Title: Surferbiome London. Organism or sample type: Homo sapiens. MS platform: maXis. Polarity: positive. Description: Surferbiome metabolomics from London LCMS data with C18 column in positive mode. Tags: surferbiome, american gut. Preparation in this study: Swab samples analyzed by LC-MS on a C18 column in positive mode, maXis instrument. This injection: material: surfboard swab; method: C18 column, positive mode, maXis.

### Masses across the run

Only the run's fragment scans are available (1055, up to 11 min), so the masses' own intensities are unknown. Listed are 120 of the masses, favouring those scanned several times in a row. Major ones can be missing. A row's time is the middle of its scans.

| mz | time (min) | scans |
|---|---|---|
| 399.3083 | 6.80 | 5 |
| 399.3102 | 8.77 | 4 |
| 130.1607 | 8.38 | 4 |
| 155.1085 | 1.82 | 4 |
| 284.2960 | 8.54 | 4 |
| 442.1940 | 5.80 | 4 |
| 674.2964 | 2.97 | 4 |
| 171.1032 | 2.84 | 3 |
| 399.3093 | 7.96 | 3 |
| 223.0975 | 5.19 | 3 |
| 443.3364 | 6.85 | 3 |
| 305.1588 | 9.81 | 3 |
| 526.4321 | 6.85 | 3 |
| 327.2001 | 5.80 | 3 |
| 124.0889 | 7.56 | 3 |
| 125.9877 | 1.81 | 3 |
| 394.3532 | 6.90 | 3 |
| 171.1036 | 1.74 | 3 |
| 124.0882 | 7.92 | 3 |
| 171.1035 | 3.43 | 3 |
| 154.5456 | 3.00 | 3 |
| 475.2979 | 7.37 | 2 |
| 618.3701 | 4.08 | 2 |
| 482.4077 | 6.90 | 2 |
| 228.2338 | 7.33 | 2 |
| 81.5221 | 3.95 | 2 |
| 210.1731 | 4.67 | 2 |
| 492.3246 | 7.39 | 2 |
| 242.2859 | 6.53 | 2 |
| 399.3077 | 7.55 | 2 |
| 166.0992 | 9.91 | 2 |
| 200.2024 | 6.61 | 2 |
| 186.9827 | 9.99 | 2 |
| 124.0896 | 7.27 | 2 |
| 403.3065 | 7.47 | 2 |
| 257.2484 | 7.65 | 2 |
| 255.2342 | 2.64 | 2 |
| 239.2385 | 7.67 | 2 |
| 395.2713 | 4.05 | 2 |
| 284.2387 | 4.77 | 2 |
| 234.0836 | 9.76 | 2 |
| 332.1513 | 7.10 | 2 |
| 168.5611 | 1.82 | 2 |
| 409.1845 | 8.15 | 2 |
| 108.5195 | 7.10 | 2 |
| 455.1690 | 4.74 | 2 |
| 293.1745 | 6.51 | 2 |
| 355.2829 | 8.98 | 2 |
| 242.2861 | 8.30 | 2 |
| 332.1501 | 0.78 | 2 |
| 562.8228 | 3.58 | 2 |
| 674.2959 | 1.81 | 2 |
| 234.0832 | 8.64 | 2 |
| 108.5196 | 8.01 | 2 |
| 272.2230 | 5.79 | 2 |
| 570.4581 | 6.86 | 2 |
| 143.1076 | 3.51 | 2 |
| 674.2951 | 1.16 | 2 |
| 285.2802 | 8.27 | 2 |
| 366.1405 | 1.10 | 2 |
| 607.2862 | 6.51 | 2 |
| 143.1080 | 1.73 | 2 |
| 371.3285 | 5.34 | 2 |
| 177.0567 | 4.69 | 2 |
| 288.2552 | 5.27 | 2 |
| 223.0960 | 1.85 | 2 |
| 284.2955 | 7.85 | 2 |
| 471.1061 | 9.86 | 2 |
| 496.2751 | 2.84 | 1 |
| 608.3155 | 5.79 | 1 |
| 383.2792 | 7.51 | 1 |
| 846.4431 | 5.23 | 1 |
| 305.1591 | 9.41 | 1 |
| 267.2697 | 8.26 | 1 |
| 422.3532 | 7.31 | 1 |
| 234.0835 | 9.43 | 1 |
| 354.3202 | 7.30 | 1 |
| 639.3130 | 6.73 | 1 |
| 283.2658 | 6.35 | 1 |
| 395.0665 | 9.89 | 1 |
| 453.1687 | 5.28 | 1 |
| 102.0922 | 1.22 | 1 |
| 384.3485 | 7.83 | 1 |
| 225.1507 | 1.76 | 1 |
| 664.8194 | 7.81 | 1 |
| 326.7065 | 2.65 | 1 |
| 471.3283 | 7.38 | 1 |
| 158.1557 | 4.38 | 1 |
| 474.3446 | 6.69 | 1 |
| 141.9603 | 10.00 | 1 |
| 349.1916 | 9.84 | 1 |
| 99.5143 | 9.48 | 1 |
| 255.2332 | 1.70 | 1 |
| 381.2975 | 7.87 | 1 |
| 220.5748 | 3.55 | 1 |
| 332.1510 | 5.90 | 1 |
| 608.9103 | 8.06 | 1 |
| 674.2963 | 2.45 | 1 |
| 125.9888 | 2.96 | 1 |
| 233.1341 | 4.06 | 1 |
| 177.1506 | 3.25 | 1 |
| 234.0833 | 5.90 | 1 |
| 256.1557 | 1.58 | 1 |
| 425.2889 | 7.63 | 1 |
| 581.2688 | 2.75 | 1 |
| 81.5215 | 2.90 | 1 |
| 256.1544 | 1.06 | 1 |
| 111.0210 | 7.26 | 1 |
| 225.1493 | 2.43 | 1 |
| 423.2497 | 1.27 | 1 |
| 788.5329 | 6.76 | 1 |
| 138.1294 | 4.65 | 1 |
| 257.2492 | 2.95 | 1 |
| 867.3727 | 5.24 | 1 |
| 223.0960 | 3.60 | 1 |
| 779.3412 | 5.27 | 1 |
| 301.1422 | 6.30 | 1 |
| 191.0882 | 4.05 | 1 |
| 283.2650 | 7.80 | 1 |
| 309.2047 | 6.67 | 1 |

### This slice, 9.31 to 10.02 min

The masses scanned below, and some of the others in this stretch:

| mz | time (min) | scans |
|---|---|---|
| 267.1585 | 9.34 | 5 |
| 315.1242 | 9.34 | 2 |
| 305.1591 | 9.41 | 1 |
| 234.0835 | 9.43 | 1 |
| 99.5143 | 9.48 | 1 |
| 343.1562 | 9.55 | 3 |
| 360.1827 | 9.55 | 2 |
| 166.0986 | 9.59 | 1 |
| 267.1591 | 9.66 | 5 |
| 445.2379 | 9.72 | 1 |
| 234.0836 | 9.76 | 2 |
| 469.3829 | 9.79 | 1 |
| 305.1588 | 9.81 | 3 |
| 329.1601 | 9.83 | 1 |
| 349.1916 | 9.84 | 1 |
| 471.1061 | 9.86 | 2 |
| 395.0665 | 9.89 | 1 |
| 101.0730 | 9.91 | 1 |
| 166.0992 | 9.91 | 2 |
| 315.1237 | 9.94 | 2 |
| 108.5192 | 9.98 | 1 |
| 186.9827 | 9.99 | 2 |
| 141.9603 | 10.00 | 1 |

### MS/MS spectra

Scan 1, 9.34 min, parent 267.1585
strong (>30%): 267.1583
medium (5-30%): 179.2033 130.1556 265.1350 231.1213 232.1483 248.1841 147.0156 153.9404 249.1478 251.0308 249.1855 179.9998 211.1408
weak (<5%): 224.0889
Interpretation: Tentative composition C15H23O4+. A better scan would help confirm this.

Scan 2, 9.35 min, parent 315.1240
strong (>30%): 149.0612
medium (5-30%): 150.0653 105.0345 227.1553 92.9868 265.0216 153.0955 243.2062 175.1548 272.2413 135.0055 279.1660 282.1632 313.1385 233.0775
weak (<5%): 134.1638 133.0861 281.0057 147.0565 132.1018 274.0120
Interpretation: Tentative composition C18H19O5+. A better scan would help confirm this.

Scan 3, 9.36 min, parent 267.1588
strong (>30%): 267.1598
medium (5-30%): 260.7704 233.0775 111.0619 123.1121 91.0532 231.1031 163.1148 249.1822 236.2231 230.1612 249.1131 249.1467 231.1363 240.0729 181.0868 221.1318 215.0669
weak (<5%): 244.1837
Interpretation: Tentative composition C15H23O4+. A better scan would help confirm this.

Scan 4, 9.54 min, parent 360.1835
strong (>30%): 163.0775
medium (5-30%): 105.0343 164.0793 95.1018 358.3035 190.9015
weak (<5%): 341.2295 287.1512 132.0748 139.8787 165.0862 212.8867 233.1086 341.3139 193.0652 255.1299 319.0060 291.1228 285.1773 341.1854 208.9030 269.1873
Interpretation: Tentative composition C20H26NO5+. A better scan would help confirm this. Some main peaks are unassigned, so the spectrum may be mixed.

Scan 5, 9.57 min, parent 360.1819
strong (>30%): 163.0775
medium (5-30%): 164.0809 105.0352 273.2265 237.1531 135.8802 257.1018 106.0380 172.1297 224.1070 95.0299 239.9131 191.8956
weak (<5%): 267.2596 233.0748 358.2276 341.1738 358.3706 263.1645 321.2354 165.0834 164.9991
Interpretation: Tentative composition C20H26NO5+. Some main peaks are unassigned, so the spectrum may be mixed.

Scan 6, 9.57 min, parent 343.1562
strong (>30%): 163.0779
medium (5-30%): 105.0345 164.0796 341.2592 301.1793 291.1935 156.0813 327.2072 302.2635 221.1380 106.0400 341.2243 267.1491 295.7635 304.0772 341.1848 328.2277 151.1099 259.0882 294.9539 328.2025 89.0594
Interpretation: Tentative composition C20H23O5+. Some main peaks are unassigned, so the spectrum may be mixed.

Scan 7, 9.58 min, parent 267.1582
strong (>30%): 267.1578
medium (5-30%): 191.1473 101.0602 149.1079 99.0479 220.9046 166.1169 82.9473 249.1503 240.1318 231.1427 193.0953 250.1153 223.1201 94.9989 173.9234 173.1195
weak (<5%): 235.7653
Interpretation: Tentative composition C15H23O4+. A better scan would help confirm this. Some main peaks are unassigned, so the spectrum may be mixed.

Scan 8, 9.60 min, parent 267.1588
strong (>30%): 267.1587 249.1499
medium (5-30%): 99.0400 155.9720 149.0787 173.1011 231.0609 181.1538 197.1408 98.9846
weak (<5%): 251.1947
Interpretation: Tentative composition C15H23O4+. A better scan would help confirm this.

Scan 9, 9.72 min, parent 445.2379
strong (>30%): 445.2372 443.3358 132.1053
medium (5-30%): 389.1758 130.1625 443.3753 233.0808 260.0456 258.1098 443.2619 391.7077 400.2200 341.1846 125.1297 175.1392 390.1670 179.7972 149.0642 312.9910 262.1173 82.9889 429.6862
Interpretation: Formula: undetermined. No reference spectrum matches.

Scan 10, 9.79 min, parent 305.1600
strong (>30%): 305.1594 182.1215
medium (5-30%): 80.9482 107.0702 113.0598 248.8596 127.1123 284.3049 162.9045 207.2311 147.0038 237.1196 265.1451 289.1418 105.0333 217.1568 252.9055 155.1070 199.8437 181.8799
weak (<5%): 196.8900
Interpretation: Low-mass fragments fit 155.1070 C9H15O2+, 113.0598 C6H9O2+, 107.0702 C4H11O3+. Formula: undetermined. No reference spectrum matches.

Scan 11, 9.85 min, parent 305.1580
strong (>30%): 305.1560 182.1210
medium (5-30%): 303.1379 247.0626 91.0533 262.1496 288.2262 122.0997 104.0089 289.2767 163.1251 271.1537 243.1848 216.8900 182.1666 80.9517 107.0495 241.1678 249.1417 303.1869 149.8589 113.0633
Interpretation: Precursor loses HNCO to 262.1496. Low-mass fragments fit 107.0495 C7H7O+, 91.0533 C7H7+. Formula: undetermined. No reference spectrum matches.

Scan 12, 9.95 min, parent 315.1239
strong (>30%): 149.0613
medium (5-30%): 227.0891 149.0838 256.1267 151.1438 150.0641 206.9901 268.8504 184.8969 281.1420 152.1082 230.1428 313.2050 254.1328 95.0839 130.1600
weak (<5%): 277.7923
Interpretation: Tentative composition C18H19O5+. A better scan would help confirm this. Some main peaks are unassigned, so the spectrum may be mixed.

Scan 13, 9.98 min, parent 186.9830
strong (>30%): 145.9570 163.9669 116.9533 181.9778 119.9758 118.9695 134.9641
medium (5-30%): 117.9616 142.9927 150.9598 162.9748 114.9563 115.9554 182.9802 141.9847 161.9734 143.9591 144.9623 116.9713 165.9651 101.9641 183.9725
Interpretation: Likely inorganic or metal-containing ion.

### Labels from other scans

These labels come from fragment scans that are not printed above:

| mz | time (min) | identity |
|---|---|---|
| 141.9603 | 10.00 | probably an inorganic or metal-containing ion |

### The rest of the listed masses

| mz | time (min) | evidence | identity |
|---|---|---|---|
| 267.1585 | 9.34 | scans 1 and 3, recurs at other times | tentatively C15H23O4+ (perhaps background, or a peak's tail) |
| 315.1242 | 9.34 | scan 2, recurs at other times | tentatively C18H19O5+ (perhaps background, or a peak's tail) |
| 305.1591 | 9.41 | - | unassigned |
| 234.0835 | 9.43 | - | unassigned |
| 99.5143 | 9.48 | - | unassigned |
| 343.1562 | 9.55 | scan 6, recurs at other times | tentatively C20H23O5+ (the spectrum may be mixed) (perhaps background, or a peak's tail) |
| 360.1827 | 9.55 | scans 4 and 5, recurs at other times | tentatively C20H26NO5+ (the spectrum may be mixed) (perhaps background, or a peak's tail) |
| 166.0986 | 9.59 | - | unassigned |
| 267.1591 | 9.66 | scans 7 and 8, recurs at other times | tentatively C15H23O4+ (the spectrum may be mixed) (perhaps background, or a peak's tail) |
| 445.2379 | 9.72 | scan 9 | unassigned |
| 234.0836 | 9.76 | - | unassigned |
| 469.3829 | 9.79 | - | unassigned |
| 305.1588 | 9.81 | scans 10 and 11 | unassigned |
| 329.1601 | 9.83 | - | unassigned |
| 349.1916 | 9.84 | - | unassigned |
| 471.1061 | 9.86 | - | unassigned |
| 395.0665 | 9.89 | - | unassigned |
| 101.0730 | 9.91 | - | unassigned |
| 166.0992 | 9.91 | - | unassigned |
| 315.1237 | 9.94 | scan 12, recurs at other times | tentatively C18H19O5+ (the spectrum may be mixed) (perhaps background, or a peak's tail) |
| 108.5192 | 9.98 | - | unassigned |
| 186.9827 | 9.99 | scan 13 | probably an inorganic or metal-containing ion |